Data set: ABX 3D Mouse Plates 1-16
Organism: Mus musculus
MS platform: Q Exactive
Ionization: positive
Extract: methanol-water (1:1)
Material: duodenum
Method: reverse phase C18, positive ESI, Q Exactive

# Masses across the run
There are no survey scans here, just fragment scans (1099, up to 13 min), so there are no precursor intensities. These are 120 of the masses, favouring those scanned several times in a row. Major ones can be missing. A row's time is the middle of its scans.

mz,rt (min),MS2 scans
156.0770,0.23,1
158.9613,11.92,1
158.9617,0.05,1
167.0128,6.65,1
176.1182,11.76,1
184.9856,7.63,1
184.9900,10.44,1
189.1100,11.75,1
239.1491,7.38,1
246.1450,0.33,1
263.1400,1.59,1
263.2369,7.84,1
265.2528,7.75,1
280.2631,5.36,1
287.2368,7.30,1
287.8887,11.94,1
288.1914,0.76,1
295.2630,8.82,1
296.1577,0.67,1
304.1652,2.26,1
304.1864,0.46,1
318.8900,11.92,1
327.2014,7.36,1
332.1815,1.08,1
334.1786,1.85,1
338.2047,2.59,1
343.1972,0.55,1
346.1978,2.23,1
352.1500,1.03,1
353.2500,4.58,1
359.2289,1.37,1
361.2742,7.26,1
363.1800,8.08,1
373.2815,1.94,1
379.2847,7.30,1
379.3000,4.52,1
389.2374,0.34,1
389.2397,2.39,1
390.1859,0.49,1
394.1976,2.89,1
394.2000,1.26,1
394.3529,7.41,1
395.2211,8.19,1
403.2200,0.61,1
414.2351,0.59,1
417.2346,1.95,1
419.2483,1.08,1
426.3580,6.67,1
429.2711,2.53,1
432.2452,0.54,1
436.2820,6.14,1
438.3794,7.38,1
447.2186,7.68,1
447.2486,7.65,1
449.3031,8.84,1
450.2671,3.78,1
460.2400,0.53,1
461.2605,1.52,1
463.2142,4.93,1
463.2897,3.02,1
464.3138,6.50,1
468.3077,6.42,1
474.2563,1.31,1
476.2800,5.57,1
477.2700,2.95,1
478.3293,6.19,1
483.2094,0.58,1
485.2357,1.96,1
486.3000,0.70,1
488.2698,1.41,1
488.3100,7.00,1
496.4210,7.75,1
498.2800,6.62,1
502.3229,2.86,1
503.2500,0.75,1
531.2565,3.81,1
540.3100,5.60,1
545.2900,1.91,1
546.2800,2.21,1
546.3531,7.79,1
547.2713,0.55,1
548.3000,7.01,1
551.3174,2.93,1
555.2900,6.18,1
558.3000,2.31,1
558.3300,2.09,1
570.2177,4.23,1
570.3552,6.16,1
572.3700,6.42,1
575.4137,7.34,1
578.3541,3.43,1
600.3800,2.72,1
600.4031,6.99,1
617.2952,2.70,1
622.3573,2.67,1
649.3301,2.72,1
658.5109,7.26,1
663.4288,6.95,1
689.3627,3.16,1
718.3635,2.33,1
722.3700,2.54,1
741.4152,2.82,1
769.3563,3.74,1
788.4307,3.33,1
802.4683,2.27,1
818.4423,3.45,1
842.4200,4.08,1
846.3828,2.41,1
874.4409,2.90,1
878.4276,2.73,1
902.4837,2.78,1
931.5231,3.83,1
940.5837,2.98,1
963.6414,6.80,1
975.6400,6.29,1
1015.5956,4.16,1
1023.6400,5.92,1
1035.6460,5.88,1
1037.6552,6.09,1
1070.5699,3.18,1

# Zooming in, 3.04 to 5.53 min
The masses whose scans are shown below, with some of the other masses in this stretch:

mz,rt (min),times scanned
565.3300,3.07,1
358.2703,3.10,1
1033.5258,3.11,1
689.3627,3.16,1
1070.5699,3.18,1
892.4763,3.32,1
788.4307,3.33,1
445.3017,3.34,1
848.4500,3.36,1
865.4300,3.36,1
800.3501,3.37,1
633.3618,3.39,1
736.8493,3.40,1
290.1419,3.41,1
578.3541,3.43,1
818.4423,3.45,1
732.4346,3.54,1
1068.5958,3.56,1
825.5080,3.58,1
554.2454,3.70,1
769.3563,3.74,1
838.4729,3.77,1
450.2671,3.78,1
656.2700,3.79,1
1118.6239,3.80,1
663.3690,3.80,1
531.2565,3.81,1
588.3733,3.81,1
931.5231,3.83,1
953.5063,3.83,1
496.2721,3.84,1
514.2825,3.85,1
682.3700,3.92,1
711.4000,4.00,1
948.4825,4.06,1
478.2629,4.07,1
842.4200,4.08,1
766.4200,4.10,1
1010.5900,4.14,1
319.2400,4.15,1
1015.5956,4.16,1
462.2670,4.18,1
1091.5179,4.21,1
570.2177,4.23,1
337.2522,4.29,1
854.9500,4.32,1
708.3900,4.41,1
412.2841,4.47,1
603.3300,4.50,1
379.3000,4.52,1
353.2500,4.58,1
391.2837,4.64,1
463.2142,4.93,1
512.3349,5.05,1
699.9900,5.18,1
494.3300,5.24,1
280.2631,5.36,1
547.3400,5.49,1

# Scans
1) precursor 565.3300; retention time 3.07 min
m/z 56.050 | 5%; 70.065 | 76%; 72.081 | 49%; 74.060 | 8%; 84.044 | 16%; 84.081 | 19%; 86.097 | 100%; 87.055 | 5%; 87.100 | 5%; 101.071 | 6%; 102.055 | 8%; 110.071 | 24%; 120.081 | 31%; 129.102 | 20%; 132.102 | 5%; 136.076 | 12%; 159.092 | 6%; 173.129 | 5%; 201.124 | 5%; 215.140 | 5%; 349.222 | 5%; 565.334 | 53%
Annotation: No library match. Formula: undetermined. Fragments with one fitting formula: 159.092 C10H11N2+, 136.076 C8H10NO+, 120.081 C8H10N+, 110.071 C5H8N3+, 102.055 C4H8NO2+, 101.071 C4H9N2O+, 86.097 C5H12N+, 84.081 C5H10N+, 84.044 C4H6NO+, 74.060 C3H8NO+, 72.081 C4H10N+, 70.065 C4H8N+. Possible markers: 120.081 (phenylalanine immonium), 110.071 (histidine immonium), 86.097 (leucine or isoleucine immonium).

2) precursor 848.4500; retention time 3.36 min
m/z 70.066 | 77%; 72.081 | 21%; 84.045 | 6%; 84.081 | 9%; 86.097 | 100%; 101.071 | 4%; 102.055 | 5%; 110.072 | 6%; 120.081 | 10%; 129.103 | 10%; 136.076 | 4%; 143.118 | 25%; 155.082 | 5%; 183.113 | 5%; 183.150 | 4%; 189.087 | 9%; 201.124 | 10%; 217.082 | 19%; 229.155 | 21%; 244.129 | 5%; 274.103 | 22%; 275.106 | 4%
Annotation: Ion formula probably C39H62N9O12+. This ion alone may not settle the call.
Annotated peaks:
- 70.066 C4H8N+
- 72.081 C4H10N+
- 84.045 C4H6NO+
- 84.081 C5H10N+
- 86.097 C5H12N+
- 101.071 C4H9N2O+
- 102.055 C4H8NO2+
- 110.072 C5H8N3+
- 120.081 C8H10N+
- 136.076 C8H10NO+
- 143.118 C7H15N2O+
- 155.082 C7H11N2O2+
- 183.113 C9H15N2O2+
- 183.150 C10H19N2O+
- 189.087 C7H13N2O4+
- 201.124 C9H17N2O3+
- 217.082 C8H13N2O5+
- 229.155 C11H21N2O3+
- 244.129 C10H18N3O4+
- 274.103 C10H16N3O6+

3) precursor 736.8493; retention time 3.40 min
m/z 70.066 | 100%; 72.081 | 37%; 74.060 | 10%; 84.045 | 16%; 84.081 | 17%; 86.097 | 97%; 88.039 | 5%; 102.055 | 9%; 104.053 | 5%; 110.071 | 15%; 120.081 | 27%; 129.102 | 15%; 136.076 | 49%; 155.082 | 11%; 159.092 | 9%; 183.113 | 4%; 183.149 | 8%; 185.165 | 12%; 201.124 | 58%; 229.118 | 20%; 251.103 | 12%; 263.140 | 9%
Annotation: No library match. Formula: undetermined. Fragments with one fitting formula: 159.092 C10H11N2+, 155.082 C7H11N2O2+, 136.076 C8H10NO+, 120.081 C8H10N+, 110.071 C5H8N3+, 102.055 C4H8NO2+, 86.097 C5H12N+, 84.081 C5H10N+, 84.045 C4H6NO+, 74.060 C3H8NO+, 72.081 C4H10N+, 70.066 C4H8N+. Possible markers: 136.076 (tyrosine immonium), 120.081 (phenylalanine immonium), 110.071 (histidine immonium).

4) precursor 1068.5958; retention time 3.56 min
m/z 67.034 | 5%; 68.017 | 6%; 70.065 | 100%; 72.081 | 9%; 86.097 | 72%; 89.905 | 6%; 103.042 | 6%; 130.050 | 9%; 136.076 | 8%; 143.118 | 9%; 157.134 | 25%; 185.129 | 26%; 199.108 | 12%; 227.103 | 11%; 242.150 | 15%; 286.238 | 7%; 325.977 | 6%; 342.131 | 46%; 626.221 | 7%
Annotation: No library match. Formula: undetermined. Fragments with one fitting formula: 157.134 C8H17N2O+, 143.118 C7H15N2O+, 136.076 C8H10NO+, 130.050 C5H8NO3+, 86.097 C5H12N+, 72.081 C4H10N+, 70.065 C4H8N+. Possible markers: 86.097 (leucine or isoleucine immonium), 70.065 (proline immonium).

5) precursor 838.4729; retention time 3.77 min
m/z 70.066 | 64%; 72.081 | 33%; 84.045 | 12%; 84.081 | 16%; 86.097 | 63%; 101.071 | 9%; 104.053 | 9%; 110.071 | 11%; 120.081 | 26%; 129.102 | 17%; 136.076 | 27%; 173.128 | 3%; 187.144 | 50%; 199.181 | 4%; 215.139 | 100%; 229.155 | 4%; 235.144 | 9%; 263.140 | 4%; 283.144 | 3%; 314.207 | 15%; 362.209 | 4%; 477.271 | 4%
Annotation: C43H64N7O10+; most likely C43H63N7O10 as [M+H]+. No structure assigned. Likely class: Carboxylic acids and derivatives.
Annotated peaks:
- 70.066 C4H8N+
- 72.081 C4H10N+
- 84.045 C4H6NO+
- 84.081 C5H10N+
- 86.097 C5H12N+
- 101.071 C4H9N2O+
- 110.071 C5H8N3+
- 120.081 C8H10N+
- 136.076 C8H10NO+
- 187.144 C9H19N2O2+
- 215.139 C10H19N2O3+
- 229.155 C11H21N2O3+
- 235.144 C13H19N2O2+

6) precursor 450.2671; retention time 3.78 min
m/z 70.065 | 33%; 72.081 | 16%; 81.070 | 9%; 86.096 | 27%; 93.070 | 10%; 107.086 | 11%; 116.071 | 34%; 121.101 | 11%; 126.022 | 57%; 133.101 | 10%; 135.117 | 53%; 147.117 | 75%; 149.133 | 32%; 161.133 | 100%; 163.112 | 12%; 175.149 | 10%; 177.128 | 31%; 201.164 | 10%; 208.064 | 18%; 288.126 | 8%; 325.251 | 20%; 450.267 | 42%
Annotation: Tentatively CC(CC(=O)NCCS(=O)(=O)O)C1CCC2C3C(O)CC4CC(O)CCC4(C)C3CCC12C or a related isomer (C25H43NO6S, [M+H-2H2O]+). Likely class: Steroids and steroid derivatives.
Annotated peaks:
- 70.065 C4H8N+
- 72.081 C4H10N+
- 81.070 C6H9+
- 86.096 C5H12N+
- 93.070 C7H9+
- 107.086 C8H11+
- 116.071 C5H10NO2+
- 121.101 C9H13+
- 126.022 C2H8NO3S+
- 133.101 C10H13+
- 135.117 C10H15+
- 147.117 C11H15+
- 149.133 C11H17+
- 161.133 C12H17+
- 163.112 C11H15O+
- 175.149 C13H19+
- 177.128 C12H17O+
- 201.164 C15H21+
- 208.064 C7H14NO4S+
- 288.126 C13H22NO4S+
- 450.267 C25H40NO4S+ precursor

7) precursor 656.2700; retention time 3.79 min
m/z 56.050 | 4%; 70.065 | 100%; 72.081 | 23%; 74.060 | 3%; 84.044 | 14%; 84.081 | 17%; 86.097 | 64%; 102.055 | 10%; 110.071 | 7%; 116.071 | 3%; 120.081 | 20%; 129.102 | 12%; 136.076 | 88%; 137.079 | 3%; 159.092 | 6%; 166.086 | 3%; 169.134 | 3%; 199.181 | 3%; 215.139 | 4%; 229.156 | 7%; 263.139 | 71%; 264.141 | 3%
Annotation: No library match. Formula: undetermined. Fragments with one fitting formula: 159.092 C10H11N2+, 136.076 C8H10NO+, 120.081 C8H10N+, 110.071 C5H8N3+, 102.055 C4H8NO2+, 86.097 C5H12N+, 84.081 C5H10N+, 84.044 C4H6NO+, 72.081 C4H10N+, 70.065 C4H8N+. Possible markers: 136.076 (tyrosine immonium), 120.081 (phenylalanine immonium), 86.097 (leucine or isoleucine immonium).

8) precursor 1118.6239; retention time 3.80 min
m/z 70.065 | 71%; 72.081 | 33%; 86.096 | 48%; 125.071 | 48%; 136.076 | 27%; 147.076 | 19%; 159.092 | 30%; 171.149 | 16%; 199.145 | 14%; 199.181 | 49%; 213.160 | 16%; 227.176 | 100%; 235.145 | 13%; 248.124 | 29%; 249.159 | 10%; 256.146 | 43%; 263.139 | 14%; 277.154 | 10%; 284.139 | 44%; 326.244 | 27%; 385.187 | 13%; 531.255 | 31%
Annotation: C56H84N11O13+; most likely C56H83N11O13 as [M+H]+. No structure assigned. Likely class: Polypeptides.
Annotated peaks:
- 70.065 C4H8N+
- 72.081 C4H10N+
- 86.096 C5H12N+
- 125.071 C6H9N2O+
- 136.076 C8H10NO+
- 147.076 C5H11N2O3+
- 159.092 C10H11N2+
- 171.149 C9H19N2O+
- 199.145 C10H19N2O2+
- 199.181 C11H23N2O+
- 213.160 C11H21N2O2+
- 227.176 C12H23N2O2+
- 235.145 C13H19N2O2+
- 248.124 C9H18N3O5+
- 249.159 C14H21N2O2+
- 256.146 C15H18N3O+
- 263.139 C14H19N2O3+
- 284.139 C16H18N3O2+
- 326.244 C17H32N3O3+
Possible structures for C56H83N11O13 [M+H]+ (probability):
- 16% CC(C)CC(N)C(=O)NC(CC(C)C)C(=O)NC(C(=O)NC(C(=O)NC(Cc1ccc(O)cc1)C(=O)N1CCCC1C(=O)NC(Cc1c[nH]c2ccccc12)C(=O)NC(C(=O)NC(CCC(N)=O)C(=O)O)C(C)O)C(C)C)C(C)C (in silico)
- 84% something else

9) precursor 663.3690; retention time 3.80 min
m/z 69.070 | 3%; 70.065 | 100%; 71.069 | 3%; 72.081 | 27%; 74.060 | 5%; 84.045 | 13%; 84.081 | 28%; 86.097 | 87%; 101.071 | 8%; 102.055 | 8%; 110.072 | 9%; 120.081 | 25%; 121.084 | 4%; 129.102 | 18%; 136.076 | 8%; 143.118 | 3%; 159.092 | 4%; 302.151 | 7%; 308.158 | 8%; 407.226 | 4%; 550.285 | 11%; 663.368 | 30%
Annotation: C30H52N6NaO9+; most likely C30H52N6O9 as [M+Na]+. No structure assigned. This ion alone may not settle the call.
Annotated peaks:
- 70.065 C4H8N+
- 72.081 C4H10N+
- 74.060 C3H8NO+
- 84.045 C4H6NO+
- 84.081 C5H10N+
- 86.097 C5H12N+
- 101.071 C4H9N2O+
- 102.055 C4H8NO2+
- 110.072 C5H8N3+
- 120.081 C8H10N+
- 136.076 C8H10NO+
- 159.092 C10H11N2+
- 308.158 C13H23N3NaO4+
- 550.285 C24H41N5NaO8+
- 663.368 C30H52N6NaO9+ precursor

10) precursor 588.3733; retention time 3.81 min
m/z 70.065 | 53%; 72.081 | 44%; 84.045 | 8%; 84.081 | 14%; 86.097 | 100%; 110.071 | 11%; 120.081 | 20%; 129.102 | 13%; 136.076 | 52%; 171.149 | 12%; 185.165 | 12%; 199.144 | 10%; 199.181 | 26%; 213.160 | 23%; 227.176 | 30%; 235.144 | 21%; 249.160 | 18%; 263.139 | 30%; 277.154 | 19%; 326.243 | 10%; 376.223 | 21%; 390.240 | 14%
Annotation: C31H50N5O6+; most likely C31H49N5O6 as [M+H]+. No structure assigned. This scan alone may not settle the call.
Annotated peaks:
- 70.065 C4H8N+
- 72.081 C4H10N+
- 84.045 C4H6NO+
- 84.081 C5H10N+
- 86.097 C5H12N+
- 110.071 C5H8N3+
- 120.081 C8H10N+
- 136.076 C8H10NO+
- 171.149 C9H19N2O+
- 185.165 C10H21N2O+
- 199.144 C10H19N2O2+
- 199.181 C11H23N2O+
- 213.160 C11H21N2O2+
- 227.176 C12H23N2O2+
- 235.144 C13H19N2O2+
- 249.160 C14H21N2O2+
- 263.139 C14H19N2O3+
- 277.154 C15H21N2O3+
- 326.243 C17H32N3O3+
- 376.223 C20H30N3O4+
- 390.240 C21H32N3O4+

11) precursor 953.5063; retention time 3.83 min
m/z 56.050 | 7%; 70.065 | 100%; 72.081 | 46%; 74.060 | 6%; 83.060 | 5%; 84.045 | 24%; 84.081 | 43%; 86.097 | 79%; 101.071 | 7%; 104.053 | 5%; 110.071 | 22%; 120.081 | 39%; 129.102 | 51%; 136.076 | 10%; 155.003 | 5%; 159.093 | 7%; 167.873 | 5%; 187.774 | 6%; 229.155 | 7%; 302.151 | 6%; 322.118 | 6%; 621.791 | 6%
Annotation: C44H70N10NaO12+; most likely C44H70N10O12 as [M+Na]+. No structure assigned. This ion alone may not settle the call.
Annotated peaks:
- 56.050 C3H6N+
- 70.065 C4H8N+
- 72.081 C4H10N+
- 74.060 C3H8NO+
- 83.060 C4H7N2+
- 84.045 C4H6NO+
- 84.081 C5H10N+
- 86.097 C5H12N+
- 101.071 C4H9N2O+
- 110.071 C5H8N3+
- 120.081 C8H10N+
- 136.076 C8H10NO+
- 229.155 C11H21N2O3+

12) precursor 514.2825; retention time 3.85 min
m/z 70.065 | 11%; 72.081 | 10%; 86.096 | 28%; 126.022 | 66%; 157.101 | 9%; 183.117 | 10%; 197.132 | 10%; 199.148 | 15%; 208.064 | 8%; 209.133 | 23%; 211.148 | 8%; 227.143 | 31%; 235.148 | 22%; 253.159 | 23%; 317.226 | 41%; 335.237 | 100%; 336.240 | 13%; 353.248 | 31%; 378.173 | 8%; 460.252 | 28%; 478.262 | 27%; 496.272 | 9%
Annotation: [M+H]+ of C26H43NO7S; best candidate, uncertain: 7-oxo-taurodeoxycholate, CC(CCC(=O)NCCS(=O)(=O)O)C1CCC2C3C(=O)CC4CC(O)CCC4(C)C3CC(O)C12C.
Annotated peaks:
- 70.065 C4H8N+
- 72.081 C4H10N+
- 86.096 C5H12N+
- 126.022 C2H8NO3S+
- 157.101 C12H13+
- 183.117 C14H15+
- 197.132 C15H17+
- 199.148 C15H19+
- 208.064 C7H14NO4S+
- 209.133 C16H17+
- 211.148 C16H19+
- 227.143 C16H19O+
- 235.148 C18H19+
- 253.159 C18H21O+
- 317.226 C24H29+
- 335.237 C24H31O+
- 353.248 C24H33O2+
- 460.252 C26H38NO4S+ (loss of 3 H2O)
- 478.262 C26H40NO5S+ (loss of 2 H2O)
- 496.272 C26H42NO6S+ (loss of H2O)
Possible structures for C26H43NO7S [M+H]+ (probability):
- 54% 7-oxo-taurodeoxycholate, CC(CCC(=O)NCCS(=O)(=O)O)C1CCC2C3C(=O)CC4CC(O)CCC4(C)C3CC(O)C12C
- 46% something else

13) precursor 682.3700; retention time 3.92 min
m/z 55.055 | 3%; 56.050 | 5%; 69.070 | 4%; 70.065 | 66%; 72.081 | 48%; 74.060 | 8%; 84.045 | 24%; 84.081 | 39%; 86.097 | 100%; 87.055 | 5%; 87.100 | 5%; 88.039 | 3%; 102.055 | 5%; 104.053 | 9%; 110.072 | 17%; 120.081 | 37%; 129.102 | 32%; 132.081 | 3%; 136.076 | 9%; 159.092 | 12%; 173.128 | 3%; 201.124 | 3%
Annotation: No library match. Ranked ion formulas (unconfirmed): C37H52N3O9+ 0.15. Fragments with one fitting formula: 159.092 C10H11N2+, 136.076 C8H10NO+, 120.081 C8H10N+, 110.072 C5H8N3+, 87.055 C3H7N2O+, 86.097 C5H12N+, 84.081 C5H10N+, 84.045 C4H6NO+, 74.060 C3H8NO+, 72.081 C4H10N+, 70.065 C4H8N+, 56.050 C3H6N+. Possible markers: 120.081 (phenylalanine immonium), 110.072 (histidine immonium), 86.097 (leucine or isoleucine immonium).

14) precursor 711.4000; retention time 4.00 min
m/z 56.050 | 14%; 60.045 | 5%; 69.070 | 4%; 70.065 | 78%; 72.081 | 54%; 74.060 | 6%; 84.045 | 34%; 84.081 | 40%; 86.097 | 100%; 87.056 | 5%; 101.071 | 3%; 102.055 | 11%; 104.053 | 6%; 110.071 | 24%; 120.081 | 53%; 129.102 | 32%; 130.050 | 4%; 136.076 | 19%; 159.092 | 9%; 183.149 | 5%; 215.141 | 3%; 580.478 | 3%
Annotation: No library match. Formula: undetermined. Fragments with one fitting formula: 159.092 C10H11N2+, 136.076 C8H10NO+, 120.081 C8H10N+, 110.071 C5H8N3+, 102.055 C4H8NO2+, 86.097 C5H12N+, 84.081 C5H10N+, 84.045 C4H6NO+, 74.060 C3H8NO+, 72.081 C4H10N+, 70.065 C4H8N+, 56.050 C3H6N+. Possible markers: 136.076 (tyrosine immonium), 120.081 (phenylalanine immonium), 110.071 (histidine immonium).

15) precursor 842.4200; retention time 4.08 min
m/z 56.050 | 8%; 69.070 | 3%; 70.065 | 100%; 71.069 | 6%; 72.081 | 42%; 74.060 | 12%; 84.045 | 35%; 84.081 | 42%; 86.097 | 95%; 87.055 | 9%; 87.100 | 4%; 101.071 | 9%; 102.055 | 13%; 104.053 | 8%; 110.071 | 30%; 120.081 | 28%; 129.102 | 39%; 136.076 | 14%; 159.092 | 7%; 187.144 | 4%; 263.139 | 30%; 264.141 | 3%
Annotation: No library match. Formula: undetermined. Fragments with one fitting formula: 159.092 C10H11N2+, 136.076 C8H10NO+, 120.081 C8H10N+, 110.071 C5H8N3+, 102.055 C4H8NO2+, 101.071 C4H9N2O+, 87.055 C3H7N2O+, 86.097 C5H12N+, 84.081 C5H10N+, 84.045 C4H6NO+, 74.060 C3H8NO+, 72.081 C4H10N+, 70.065 C4H8N+, 56.050 C3H6N+. Possible markers: 120.081 (phenylalanine immonium), 110.071 (histidine immonium), 86.097 (leucine or isoleucine immonium).

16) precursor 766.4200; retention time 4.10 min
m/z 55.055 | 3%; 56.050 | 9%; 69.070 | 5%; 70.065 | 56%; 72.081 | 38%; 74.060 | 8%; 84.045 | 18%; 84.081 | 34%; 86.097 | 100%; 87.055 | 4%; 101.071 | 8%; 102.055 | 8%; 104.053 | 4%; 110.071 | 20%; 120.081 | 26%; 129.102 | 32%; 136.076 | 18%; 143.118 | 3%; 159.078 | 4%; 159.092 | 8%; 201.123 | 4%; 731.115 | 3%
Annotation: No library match. Formula: undetermined. Fragments with one fitting formula: 159.092 C10H11N2+, 136.076 C8H10NO+, 120.081 C8H10N+, 110.071 C5H8N3+, 102.055 C4H8NO2+, 101.071 C4H9N2O+, 86.097 C5H12N+, 84.081 C5H10N+, 84.045 C4H6NO+, 74.060 C3H8NO+, 72.081 C4H10N+, 70.065 C4H8N+, 56.050 C3H6N+. Possible markers: 136.076 (tyrosine immonium), 120.081 (phenylalanine immonium), 110.071 (histidine immonium).

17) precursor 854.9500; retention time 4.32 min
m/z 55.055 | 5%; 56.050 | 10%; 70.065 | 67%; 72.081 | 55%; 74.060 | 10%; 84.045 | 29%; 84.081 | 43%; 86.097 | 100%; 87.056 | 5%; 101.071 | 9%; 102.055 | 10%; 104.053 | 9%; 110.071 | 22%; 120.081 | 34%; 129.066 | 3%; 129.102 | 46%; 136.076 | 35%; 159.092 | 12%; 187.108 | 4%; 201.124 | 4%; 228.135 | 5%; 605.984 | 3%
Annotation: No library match. Formula: undetermined. Fragments with one fitting formula: 159.092 C10H11N2+, 136.076 C8H10NO+, 120.081 C8H10N+, 110.071 C5H8N3+, 102.055 C4H8NO2+, 101.071 C4H9N2O+, 86.097 C5H12N+, 84.081 C5H10N+, 84.045 C4H6NO+, 74.060 C3H8NO+, 72.081 C4H10N+, 70.065 C4H8N+, 56.050 C3H6N+, 55.055 C4H7+. Possible markers: 136.076 (tyrosine immonium), 120.081 (phenylalanine immonium), 110.071 (histidine immonium).

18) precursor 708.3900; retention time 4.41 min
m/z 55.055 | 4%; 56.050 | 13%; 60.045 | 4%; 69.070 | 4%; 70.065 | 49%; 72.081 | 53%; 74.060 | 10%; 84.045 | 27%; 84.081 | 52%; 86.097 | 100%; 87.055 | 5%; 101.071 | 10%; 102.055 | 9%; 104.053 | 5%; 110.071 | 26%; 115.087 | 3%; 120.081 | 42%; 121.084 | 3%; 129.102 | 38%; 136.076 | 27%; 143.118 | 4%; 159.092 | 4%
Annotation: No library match. Ranked ion formulas (unconfirmed): C32H58N3O14+ 0.13. Fragments with one fitting formula: 136.076 C8H10NO+, 120.081 C8H10N+, 110.071 C5H8N3+, 102.055 C4H8NO2+, 101.071 C4H9N2O+, 87.055 C3H7N2O+, 86.097 C5H12N+, 84.081 C5H10N+, 84.045 C4H6NO+, 74.060 C3H8NO+, 72.081 C4H10N+, 70.065 C4H8N+, 56.050 C3H6N+. Possible markers: 136.076 (tyrosine immonium), 120.081 (phenylalanine immonium), 110.071 (histidine immonium).

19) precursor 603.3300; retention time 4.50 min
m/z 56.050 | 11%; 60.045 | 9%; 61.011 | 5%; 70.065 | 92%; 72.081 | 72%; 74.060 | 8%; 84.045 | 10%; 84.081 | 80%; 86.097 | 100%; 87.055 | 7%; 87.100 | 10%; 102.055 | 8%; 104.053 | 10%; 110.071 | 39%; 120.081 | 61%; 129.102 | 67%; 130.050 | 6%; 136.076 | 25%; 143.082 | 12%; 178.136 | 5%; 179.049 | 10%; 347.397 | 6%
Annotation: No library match. Formula: undetermined. Fragments with one fitting formula: 143.082 C6H11N2O2+, 136.076 C8H10NO+, 130.050 C5H8NO3+, 120.081 C8H10N+, 110.071 C5H8N3+, 102.055 C4H8NO2+, 87.055 C3H7N2O+, 86.097 C5H12N+, 84.081 C5H10N+, 84.045 C4H6NO+, 74.060 C3H8NO+, 72.081 C4H10N+, 70.065 C4H8N+, 60.045 C2H6NO+, 56.050 C3H6N+. Possible markers: 136.076 (tyrosine immonium), 120.081 (phenylalanine immonium), 110.071 (histidine immonium).

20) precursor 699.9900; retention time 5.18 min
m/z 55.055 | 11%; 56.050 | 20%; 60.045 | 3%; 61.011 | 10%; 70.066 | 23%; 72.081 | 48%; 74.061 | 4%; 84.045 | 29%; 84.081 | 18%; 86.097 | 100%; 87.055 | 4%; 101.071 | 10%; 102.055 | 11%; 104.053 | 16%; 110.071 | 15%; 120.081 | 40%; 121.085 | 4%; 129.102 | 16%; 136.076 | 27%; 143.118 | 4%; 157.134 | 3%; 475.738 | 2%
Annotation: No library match. Formula: undetermined. Fragments with one fitting formula: 136.076 C8H10NO+, 120.081 C8H10N+, 110.071 C5H8N3+, 102.055 C4H8NO2+, 101.071 C4H9N2O+, 86.097 C5H12N+, 84.081 C5H10N+, 84.045 C4H6NO+, 72.081 C4H10N+, 70.066 C4H8N+, 56.050 C3H6N+, 55.055 C4H7+. Possible markers: 136.076 (tyrosine immonium), 120.081 (phenylalanine immonium), 86.097 (leucine or isoleucine immonium).

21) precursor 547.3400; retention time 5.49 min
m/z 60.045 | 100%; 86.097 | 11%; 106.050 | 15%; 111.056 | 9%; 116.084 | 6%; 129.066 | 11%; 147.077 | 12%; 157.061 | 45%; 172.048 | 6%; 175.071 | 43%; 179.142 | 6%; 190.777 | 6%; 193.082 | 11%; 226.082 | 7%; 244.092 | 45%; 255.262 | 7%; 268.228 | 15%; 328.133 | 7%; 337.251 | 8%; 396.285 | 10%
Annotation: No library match. Formula: undetermined. Fragments with one fitting formula: 157.061 C6H9N2O3+, 147.077 C5H11N2O3+, 129.066 C5H9N2O2+, 111.056 C5H7N2O+, 106.050 C3H8NO3+, 86.097 C5H12N+, 60.045 C2H6NO+.

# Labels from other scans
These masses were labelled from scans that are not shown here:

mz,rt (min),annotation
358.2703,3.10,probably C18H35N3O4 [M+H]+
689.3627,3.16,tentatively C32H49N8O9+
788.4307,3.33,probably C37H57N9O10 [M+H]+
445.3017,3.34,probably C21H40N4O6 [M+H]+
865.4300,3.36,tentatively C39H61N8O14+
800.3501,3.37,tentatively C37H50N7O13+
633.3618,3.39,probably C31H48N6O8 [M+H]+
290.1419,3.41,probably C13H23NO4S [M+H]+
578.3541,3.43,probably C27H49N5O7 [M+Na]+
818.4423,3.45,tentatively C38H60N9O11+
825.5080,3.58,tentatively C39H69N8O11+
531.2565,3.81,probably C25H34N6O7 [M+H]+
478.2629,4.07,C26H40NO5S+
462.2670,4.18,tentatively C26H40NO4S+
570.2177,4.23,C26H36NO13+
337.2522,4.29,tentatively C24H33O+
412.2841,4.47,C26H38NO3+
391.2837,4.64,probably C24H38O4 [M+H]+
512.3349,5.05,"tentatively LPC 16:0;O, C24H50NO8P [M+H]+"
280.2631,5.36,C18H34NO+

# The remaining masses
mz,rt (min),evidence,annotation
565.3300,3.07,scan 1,not assigned
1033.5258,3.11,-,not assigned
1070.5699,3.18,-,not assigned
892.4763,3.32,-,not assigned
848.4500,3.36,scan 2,tentatively C39H62N9O12+
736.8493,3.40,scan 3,not assigned
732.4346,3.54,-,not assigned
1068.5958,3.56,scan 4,not assigned
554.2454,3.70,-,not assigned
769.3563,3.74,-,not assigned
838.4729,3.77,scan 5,probably C43H63N7O10 [M+H]+
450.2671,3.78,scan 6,"tentatively CC(CC(=O)NCCS(=O)(=O)O)C1CCC2C3C(O)CC4CC(O)CCC4(C)C3CCC12C or an isomer, C25H43NO6S [M+H-2H2O]+"
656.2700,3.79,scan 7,not assigned
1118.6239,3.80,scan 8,probably C56H83N11O13 [M+H]+
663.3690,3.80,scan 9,probably C30H52N6O9 [M+Na]+
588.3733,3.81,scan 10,probably C31H49N5O6 [M+H]+
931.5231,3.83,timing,probably [M+H]+ of the molecule that gives 953.5063 (C44H70N10O12)
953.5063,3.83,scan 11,probably C44H70N10O12 [M+Na]+
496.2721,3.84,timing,probably [M+H-H2O]+ of the molecule that gives 514.2825 (tentatively 7-oxo-taurodeoxycholate)
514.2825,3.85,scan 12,"tentatively 7-oxo-taurodeoxycholate, C26H43NO7S [M+H]+"
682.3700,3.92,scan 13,not assigned
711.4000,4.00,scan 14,not assigned
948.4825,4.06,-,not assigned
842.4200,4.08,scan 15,not assigned
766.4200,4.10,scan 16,not assigned
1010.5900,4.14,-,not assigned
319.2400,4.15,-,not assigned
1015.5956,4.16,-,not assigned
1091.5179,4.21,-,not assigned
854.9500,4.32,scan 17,not assigned
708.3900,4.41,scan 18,not assigned
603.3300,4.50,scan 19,not assigned
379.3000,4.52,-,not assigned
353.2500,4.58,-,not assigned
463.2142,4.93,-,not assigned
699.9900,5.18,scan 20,not assigned
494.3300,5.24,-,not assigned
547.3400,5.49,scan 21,not assigned

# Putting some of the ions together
- At 3.83 min, 2 masses probably come from one molecule, C44H70N10O12: 953.5063 [M+Na]+ and 931.5231 [M+H]+.
- At 3.85 min, 2 masses probably come from one molecule, tentatively 7-oxo-taurodeoxycholate (C26H43NO7S): 514.2825 [M+H]+ and 496.2721 [M+H-H2O]+.